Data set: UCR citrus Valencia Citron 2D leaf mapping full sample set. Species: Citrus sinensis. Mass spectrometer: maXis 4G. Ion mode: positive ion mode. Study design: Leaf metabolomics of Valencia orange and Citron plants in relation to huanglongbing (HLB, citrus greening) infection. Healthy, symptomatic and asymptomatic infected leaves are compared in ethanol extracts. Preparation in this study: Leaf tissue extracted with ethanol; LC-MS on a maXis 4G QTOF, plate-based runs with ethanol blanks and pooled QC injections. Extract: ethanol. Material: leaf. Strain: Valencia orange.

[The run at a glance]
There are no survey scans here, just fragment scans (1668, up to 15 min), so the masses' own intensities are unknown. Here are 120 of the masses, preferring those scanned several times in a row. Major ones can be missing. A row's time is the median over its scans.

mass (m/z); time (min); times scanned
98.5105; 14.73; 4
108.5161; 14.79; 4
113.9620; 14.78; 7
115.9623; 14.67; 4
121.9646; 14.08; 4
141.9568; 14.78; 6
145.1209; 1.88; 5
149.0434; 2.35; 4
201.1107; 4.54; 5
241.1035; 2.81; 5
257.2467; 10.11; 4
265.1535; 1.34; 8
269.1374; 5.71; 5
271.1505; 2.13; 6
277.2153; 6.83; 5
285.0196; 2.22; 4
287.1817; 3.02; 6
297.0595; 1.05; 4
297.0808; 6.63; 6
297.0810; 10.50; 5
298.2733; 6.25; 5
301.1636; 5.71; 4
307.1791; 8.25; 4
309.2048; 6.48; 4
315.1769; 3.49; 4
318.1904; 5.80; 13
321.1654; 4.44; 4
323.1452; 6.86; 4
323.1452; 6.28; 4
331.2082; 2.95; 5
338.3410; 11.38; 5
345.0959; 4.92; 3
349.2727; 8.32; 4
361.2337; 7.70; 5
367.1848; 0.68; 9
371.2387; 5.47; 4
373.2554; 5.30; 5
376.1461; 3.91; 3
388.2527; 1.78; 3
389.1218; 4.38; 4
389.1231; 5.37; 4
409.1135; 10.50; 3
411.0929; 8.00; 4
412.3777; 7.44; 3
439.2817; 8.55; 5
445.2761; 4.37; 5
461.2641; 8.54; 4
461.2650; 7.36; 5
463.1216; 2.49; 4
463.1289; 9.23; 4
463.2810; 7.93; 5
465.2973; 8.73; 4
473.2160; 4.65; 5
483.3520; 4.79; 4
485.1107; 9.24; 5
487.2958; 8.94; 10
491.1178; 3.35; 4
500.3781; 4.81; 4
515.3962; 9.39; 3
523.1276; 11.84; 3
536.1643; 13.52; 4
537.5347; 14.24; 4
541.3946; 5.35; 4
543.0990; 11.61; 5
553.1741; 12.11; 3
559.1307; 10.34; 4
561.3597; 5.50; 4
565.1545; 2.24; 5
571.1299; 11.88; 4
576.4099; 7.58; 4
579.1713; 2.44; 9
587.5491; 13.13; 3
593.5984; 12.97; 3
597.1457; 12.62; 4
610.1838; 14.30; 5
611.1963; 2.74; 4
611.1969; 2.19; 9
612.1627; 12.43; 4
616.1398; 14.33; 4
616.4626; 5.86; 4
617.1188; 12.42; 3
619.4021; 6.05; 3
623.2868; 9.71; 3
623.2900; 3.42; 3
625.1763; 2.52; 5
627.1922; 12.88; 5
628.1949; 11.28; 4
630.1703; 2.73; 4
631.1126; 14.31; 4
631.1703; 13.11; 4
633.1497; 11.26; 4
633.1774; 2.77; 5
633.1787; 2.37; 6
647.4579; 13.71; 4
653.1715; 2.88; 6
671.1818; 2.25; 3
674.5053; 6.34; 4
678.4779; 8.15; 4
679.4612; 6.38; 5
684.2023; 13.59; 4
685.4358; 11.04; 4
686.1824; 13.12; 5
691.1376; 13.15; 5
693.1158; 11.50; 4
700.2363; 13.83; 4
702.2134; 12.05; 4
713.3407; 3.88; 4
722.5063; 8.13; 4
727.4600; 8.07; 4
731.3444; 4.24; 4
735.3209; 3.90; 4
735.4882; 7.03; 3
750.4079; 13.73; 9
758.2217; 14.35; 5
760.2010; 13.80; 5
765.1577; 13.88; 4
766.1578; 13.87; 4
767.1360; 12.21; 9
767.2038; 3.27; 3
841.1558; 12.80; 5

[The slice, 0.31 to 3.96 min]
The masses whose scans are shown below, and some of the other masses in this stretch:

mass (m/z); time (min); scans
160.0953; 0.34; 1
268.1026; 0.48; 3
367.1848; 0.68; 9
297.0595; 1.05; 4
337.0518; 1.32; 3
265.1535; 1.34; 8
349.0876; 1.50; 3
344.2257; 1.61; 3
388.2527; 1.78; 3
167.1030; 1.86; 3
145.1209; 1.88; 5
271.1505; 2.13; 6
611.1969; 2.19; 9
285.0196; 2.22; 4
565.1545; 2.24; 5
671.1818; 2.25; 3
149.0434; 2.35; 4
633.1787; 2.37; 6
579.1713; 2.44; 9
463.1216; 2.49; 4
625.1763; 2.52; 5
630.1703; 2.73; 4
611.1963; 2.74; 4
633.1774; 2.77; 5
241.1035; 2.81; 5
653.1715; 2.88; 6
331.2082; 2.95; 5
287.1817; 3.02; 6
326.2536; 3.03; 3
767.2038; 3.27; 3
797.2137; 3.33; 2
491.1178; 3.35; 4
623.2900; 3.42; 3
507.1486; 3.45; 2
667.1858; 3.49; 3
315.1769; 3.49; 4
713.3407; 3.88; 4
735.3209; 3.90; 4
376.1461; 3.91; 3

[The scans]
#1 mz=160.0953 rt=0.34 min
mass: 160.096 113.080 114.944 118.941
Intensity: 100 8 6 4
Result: Best ion formula, uncertain: C7H14NO3+. A better scan would help confirm this.

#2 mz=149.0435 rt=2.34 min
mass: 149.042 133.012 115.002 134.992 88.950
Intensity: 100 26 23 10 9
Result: Best ion formula, uncertain: C4H6N4NaO+.
Candidates for C4H6N4O [M+Na]+, with the chance of each: 2,4-Diamino-6-hydroxypyrimidine, Nc1cc(=O)nc(N)[nH]1, p=0.14; none of these, p=0.86

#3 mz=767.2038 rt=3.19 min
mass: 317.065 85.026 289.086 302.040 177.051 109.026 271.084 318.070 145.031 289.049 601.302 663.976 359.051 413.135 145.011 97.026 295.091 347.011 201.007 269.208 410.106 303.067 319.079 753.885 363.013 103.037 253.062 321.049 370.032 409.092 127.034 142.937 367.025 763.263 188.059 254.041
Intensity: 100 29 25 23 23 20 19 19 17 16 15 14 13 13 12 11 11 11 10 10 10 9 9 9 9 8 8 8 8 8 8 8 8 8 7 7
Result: C34H39O20+; most likely C34H38O20 as [M+H]+. No structure assigned. A better scan would help confirm this.
Peak formulas, by exact mass: 269.208 = C16H29O3+; 289.086 = C19H13O3+; 317.065 = C16H13O7+; 319.079 = C16H15O7+; 409.092 = C22H17O8+; 413.135 = C26H21O5+
Candidates for C34H38O20 [M+H]+, with the chance of each: COc1cc(-c2oc3cc(O)cc(O)c3c(=O)c2OC2OC(COC(=O)CC(C)(O)CC(=O)O)C(O)C(O)C2OC2OC(C)C(=O)C(O)C2O)ccc1O (in silico), p=0.10; none of these, p=0.90

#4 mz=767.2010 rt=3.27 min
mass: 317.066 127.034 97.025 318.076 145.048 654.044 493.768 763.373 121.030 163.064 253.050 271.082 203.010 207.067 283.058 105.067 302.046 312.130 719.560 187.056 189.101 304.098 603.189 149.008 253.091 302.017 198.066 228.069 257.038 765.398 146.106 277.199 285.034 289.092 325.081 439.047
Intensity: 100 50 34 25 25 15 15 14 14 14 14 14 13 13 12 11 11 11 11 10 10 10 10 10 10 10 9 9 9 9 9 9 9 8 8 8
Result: C34H39O20+; most likely C34H38O20 as [M+H]+. No structure assigned. A better scan would help confirm this.
Peak formulas, by exact mass: 145.048 = C6H9O4+; 149.008 = C4H5O6+; 253.050 = C15H9O4+; 253.091 = C9H17O8+; 271.082 = C12H15O7+; 277.199 = C14H29O5+; 283.058 = C16H11O5+; 289.092 = C12H17O8+; 317.066 = C16H13O7+; 439.047 = C18H15O13+

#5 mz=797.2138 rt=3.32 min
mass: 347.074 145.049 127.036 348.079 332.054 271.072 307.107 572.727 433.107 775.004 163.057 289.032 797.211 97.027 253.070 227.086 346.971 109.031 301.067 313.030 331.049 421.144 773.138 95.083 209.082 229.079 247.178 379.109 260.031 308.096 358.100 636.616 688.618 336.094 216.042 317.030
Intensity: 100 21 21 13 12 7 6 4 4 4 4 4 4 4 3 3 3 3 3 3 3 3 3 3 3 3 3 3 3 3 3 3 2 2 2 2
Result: C35H41O21+; most likely C35H40O21 as [M+H]+. No structure assigned.
Peak formulas, by exact mass: 145.049 = C6H9O4+; 347.074 = C17H15O8+; 433.107 = C28H17O5+; 797.211 = C35H41O21+ (precursor)

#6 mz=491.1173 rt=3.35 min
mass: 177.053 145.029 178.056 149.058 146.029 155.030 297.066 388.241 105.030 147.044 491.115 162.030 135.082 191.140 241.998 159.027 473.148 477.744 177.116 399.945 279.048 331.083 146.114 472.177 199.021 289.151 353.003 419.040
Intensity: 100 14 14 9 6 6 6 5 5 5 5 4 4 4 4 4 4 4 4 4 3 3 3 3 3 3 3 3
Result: Best ion formula, uncertain: C23H23O12+. A better scan would help confirm this.
Peak formulas, by exact mass: 145.029 = C9H5O2+; 147.044 = C9H7O2+; 149.058 = C9H9O2+; 177.053 = C10H9O3+; 491.115 = C23H23O12+ (precursor)

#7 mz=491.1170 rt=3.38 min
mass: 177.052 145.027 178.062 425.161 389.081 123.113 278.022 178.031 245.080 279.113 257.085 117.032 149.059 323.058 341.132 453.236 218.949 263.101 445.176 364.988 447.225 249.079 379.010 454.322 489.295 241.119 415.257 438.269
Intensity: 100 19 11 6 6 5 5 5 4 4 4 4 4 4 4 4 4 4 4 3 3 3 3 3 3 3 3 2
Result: Best ion formula, uncertain: C23H23O12+. A better scan would help confirm this. Much of the strong signal is not assigned to this ion.

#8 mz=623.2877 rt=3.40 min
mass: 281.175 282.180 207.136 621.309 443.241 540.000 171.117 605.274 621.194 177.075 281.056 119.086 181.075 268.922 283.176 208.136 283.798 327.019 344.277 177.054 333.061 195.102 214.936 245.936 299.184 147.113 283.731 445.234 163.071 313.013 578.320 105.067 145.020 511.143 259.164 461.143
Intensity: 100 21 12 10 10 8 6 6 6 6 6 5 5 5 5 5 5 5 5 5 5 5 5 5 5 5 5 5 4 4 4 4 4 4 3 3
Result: Best ion formula, uncertain: C32H47O10S+.
Peak formulas, by exact mass: 119.086 = C9H11+; 171.117 = C13H15+; 177.054 = C10H9O3+; 177.075 = C7H13O5+; 195.102 = C11H15O3+; 207.136 = C13H19O2+; 281.175 = C16H25O4+; 283.176 = C12H27O7+; 445.234 = C29H33O4+; 605.274 = C32H45O9S+

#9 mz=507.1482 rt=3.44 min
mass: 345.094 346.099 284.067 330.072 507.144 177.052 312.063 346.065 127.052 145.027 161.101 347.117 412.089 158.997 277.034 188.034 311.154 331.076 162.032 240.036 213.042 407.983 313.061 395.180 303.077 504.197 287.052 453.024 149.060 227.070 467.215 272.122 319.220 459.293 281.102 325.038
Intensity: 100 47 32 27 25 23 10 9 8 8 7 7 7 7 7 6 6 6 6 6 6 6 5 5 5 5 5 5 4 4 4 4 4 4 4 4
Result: C24H27O12+; most likely C24H26O12 as [M+H]+. No structure assigned. Class: Flavonoids.
Peak formulas, by exact mass: 127.052 = C10H7+; 145.027 = C9H5O2+; 149.060 = C9H9O2+; 227.070 = C14H11O3+; 277.034 = C13H9O7+; 287.052 = C15H11O6+; 345.094 = C18H17O7+; 507.144 = C24H27O12+ (precursor)

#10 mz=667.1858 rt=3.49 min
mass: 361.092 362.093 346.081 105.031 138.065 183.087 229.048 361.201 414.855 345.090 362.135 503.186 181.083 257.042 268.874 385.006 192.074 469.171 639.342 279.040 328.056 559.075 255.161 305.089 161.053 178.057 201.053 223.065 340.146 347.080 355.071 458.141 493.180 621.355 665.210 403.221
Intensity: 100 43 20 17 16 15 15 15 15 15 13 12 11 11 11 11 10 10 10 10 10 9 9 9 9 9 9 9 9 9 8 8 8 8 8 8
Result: Best ion formula, uncertain: C30H35O17+.
Peak formulas, by exact mass: 201.053 = C12H9O3+; 229.048 = C13H9O4+; 257.042 = C14H9O5+; 345.090 = C25H13O2+; 347.080 = C10H19O13+; 361.092 = C18H17O8+; 361.201 = C21H29O5+; 385.006 = C14H9O13+; 469.171 = C22H29O11+; 503.186 = C26H31O10+
Candidates for C30H34O17 [M+H]+, with the chance of each: Sudachiin C, COc1cc(-c2cc(=O)c3c(O)c(OC)c(OC4OC(COC(=O)CC(C)(O)COC=O)C(O)C(O)C4O)c(OC)c3o2)ccc1O, p=0.14; Sudachiin B, COc1cc(-c2cc(=O)c3c(O)c(OC)c(O)c(OC)c3o2)ccc1OC1OC(COC(=O)CC(C)(O)COC=O)C(O)C(O)C1O, p=0.07; COc1cc(-c2cc(=O)c3c(O)c(OC)c(OC(=O)CC(C)(O)CC(=O)O)c(OC)c3o2)ccc1OC1OC(CO)C(O)C(O)C1O, p=0.06; COc1cc(-c2cc(=O)c3c(O)c(OC)c(OC4OC(COC(=O)CC(C)(O)CC(=O)O)C(O)C(O)C4O)c(OC)c3o2)ccc1O, p=0.04; COC(=O)CC(C)(O)CC(=O)OCC1OC(Oc2c(-c3ccc(O)c(OC)c3)oc3c(OC)c(O)cc(O)c3c2=O)C(O)C(O)C1O, p=0.04; none of these, p=0.65

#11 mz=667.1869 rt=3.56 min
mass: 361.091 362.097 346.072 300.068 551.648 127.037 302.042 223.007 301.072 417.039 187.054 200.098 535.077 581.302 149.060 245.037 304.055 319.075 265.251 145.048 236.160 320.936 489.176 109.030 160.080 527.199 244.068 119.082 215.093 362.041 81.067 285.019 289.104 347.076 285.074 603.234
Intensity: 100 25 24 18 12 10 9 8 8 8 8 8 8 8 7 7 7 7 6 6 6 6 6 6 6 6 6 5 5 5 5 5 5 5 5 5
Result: C30H35O17+; most likely C30H34O17 as [M+H]+. No structure assigned.
Peak formulas, by exact mass: 145.048 = C6H9O4+; 149.060 = C9H9O2+; 223.007 = C6H7O9+; 285.074 = C16H13O5+; 289.104 = C16H17O5+; 361.091 = C18H17O8+
Candidates for C30H34O17 [M+H]+, with the chance of each: COc1cc(-c2cc(=O)c3c(O)c(OC)c(OC(=O)CC(C)(O)CC(=O)O)c(OC)c3o2)ccc1OC1OC(CO)C(O)C(O)C1O, p=0.09; Sudachiin B, COc1cc(-c2cc(=O)c3c(O)c(OC)c(O)c(OC)c3o2)ccc1OC1OC(COC(=O)CC(C)(O)COC=O)C(O)C(O)C1O, p=0.08; COc1cc(-c2cc(=O)c3c(O)c(OC)c(OC4OC(COC(=O)CC(C)(O)CC(=O)O)C(O)C(O)C4O)c(OC)c3o2)ccc1O, p=0.06; Sudachiin C, COc1cc(-c2cc(=O)c3c(O)c(OC)c(OC4OC(COC(=O)CC(C)(O)COC=O)C(O)C(O)C4O)c(OC)c3o2)ccc1O, p=0.04; none of these, p=0.73

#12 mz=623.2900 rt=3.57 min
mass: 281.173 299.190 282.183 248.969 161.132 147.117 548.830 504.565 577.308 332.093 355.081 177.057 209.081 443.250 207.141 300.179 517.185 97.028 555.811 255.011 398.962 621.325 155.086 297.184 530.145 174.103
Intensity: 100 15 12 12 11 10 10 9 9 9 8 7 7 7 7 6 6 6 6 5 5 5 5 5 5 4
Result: Fragments with one fitting formula: 161.132 C12H17+, 147.117 C11H15+.

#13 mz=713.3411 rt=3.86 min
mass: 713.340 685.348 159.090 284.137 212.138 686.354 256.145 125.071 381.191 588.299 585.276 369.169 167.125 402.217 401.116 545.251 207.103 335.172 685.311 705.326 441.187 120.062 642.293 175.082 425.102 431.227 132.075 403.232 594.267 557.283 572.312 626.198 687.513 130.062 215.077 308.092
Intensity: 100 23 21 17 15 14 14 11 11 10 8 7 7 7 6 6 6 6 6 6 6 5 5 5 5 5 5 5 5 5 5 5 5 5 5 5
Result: C37H45N8O7+; most likely C37H44N8O7 as [M+H]+. No structure assigned. Class: Carboxylic acids and derivatives. A better scan would help confirm this.
Peak formulas, by exact mass: 125.071 = C6H9N2O+; 159.090 = C10H11N2+; 175.082 = C5H11N4O3+; 212.138 = C10H18N3O2+; 256.145 = C15H18N3O+; 402.217 = C25H28N3O2+; 425.102 = C26H17O6+; 642.293 = C35H40N5O7+; 685.311 = C35H41N8O7+; 685.348 = C36H45N8O6+; 713.340 = C37H45N8O7+ (precursor)
Candidates for C37H44N8O7 [M+H]+, with the chance of each: CC1NC(=O)CNC(=O)CNC(=O)C(Cc2ccccc2)NC(=O)C(Cc2c[nH]c3ccccc23)NC(=O)C2CCCN2C(=O)C2CCCN2C1=O (in silico), p=0.17; none of these, p=0.83

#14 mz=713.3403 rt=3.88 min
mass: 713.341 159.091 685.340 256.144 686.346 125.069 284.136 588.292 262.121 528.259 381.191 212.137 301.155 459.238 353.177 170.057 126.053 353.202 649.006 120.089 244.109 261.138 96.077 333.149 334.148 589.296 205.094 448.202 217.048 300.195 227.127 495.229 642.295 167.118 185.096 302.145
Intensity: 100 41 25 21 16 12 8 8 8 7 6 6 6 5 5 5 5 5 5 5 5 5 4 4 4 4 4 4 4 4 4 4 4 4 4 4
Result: C37H45N8O7+; most likely C37H44N8O7 as [M+H]+. No structure assigned. Class: Carboxylic acids and derivatives. A better scan would help confirm this.
Peak formulas, by exact mass: 159.091 = C10H11N2+; 167.118 = C9H15N2O+; 185.096 = C13H13O+; 217.048 = C12H9O4+; 256.144 = C15H18N3O+; 261.138 = C18H17N2+; 262.121 = C18H16NO+; 300.195 = C19H26NO2+; 302.145 = C11H20N5O5+; 589.296 = C33H41N4O6+; 642.295 = C35H40N5O7+; 685.340 = C36H45N8O6+; 713.341 = C37H45N8O7+ (precursor)
Candidates for C37H44N8O7 [M+H]+, with the chance of each: CC1NC(=O)CNC(=O)CNC(=O)C(Cc2ccccc2)NC(=O)C(Cc2c[nH]c3ccccc23)NC(=O)C2CCCN2C(=O)C2CCCN2C1=O (in silico), p=0.19; none of these, p=0.81

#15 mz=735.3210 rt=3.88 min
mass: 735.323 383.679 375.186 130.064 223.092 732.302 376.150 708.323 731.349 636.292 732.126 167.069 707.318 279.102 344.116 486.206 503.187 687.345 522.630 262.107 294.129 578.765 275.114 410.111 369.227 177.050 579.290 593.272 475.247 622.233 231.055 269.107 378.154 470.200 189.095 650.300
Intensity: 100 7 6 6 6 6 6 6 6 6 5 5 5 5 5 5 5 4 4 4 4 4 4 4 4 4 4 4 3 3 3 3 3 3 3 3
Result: Appears at about the same time as scan 13, and the two masses fit one molecule, C37H44N8O7, as [M+H]+ there and [M+Na]+ here. The ion is then C37H44N8NaO7+.
Peak formulas, by exact mass: 130.064 = C9H8N+; 167.069 = C9H11O3+; 189.095 = C4H14N4NaO3+; 735.323 = C37H44N8NaO7+ (precursor)

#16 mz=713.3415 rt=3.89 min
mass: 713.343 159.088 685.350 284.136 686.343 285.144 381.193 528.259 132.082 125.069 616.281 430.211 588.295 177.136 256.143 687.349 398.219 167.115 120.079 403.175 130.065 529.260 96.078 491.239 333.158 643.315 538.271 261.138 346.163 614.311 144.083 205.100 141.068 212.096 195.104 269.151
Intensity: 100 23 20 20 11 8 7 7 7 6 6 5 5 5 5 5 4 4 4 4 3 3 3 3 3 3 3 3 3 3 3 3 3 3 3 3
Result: C37H45N8O7+; most likely C37H44N8O7 as [M+H]+. No structure assigned. Class: Carboxylic acids and derivatives. A better scan would help confirm this.
Peak formulas, by exact mass: 130.065 = C9H8N+; 205.100 = C16H13+; 256.143 = C15H18N3O+; 261.138 = C18H17N2+; 616.281 = C32H38N7O6+; 713.343 = C37H45N8O7+ (precursor)
Candidates for C37H44N8O7 [M+H]+, with the chance of each: CC1NC(=O)CNC(=O)CNC(=O)C(Cc2ccccc2)NC(=O)C(Cc2c[nH]c3ccccc23)NC(=O)C2CCCN2C(=O)C2CCCN2C1=O (in silico), p=0.17; none of these, p=0.83

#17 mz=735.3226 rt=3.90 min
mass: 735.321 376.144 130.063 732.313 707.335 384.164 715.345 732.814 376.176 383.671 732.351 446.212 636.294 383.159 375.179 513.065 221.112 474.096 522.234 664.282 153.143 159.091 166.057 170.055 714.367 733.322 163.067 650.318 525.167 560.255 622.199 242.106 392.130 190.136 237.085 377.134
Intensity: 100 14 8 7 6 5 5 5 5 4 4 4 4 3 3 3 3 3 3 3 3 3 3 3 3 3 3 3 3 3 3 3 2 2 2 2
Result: Comes out with scan 13, and together they fit one molecule, C37H44N8O7, as [M+H]+ there and [M+Na]+ here. The ion is then C37H44N8NaO7+.
Peak formulas, by exact mass: 130.063 = C7H9NNa+; 159.091 = C10H11N2+; 474.096 = C27H17NNaO6+; 622.199 = C30H29N7NaO7+; 636.294 = C35H38N7O5+; 735.321 = C37H44N8NaO7+ (precursor)

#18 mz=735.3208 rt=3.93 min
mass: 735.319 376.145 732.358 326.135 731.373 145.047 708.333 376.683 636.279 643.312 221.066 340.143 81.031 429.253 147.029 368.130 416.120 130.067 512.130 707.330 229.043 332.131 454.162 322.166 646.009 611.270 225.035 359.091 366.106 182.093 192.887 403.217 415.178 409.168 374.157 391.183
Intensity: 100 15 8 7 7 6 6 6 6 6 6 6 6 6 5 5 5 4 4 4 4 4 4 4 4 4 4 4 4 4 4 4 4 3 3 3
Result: Appears at about the same time as scan 13, and together they fit one molecule, C37H44N8O7, as [M+H]+ there and [M+Na]+ here. The ion is then C37H44N8NaO7+.
Peak formulas, by exact mass: 81.031 = C3H6NaO+; 182.093 = C11H13NNa+; 707.330 = C36H44N8NaO6+; 735.319 = C37H44N8NaO7+ (precursor)

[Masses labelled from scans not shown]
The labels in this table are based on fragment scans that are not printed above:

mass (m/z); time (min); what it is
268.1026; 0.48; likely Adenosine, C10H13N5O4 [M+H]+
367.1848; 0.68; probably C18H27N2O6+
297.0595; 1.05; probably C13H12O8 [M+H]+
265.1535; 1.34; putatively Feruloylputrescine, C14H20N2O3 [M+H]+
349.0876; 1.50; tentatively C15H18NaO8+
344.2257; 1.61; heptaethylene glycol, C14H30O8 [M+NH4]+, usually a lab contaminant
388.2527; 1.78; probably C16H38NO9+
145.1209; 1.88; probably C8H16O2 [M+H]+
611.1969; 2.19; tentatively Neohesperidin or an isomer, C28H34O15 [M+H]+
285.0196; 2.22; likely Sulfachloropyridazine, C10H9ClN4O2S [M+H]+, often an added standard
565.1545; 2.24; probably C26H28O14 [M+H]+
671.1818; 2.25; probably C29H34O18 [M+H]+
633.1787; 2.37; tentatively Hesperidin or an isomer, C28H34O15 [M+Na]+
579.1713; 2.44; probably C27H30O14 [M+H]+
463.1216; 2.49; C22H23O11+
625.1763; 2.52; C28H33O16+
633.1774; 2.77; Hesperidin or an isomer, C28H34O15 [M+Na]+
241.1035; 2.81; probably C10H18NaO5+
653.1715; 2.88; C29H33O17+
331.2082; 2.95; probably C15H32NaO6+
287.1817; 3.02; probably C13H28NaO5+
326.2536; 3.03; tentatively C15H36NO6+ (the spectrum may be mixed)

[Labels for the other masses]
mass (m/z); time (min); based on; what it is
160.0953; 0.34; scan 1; tentatively C7H14NO3+
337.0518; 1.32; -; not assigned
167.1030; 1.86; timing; probably [M+Na]+ of the molecule that gives 145.1209 (C8H16O2)
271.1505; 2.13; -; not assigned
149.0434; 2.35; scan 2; tentatively C4H6N4NaO+
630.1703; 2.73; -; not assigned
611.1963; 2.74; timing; probably [M+H]+ of the molecule that gives 633.1774 (Hesperidin or an isomer)
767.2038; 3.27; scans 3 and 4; probably C34H38O20 [M+H]+
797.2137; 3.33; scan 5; probably C35H40O21 [M+H]+
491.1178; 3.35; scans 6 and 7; tentatively C23H23O12+
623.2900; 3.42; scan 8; tentatively C32H47O10S+
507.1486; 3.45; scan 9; probably C24H26O12 [M+H]+
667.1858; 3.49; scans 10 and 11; probably C30H34O17 [M+H]+
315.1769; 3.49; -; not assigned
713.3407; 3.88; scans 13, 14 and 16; probably C37H44N8O7 [M+H]+
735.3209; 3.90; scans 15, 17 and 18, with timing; probably [M+Na]+ of the molecule that gives 713.3407 (C37H44N8O7)
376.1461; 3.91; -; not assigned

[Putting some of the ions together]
- At 1.88 min, 2 masses probably come from one molecule, C8H16O2: 145.1209 [M+H]+ and 167.1030 [M+Na]+.
- At 2.77 min, 2 masses probably come from one molecule, Hesperidin or an isomer (C28H34O15): 633.1774 [M+Na]+ and 611.1963 [M+H]+.
- At 3.88 min, 2 masses probably come from one molecule, C37H44N8O7: 713.3407 [M+H]+ and 735.3209 [M+Na]+.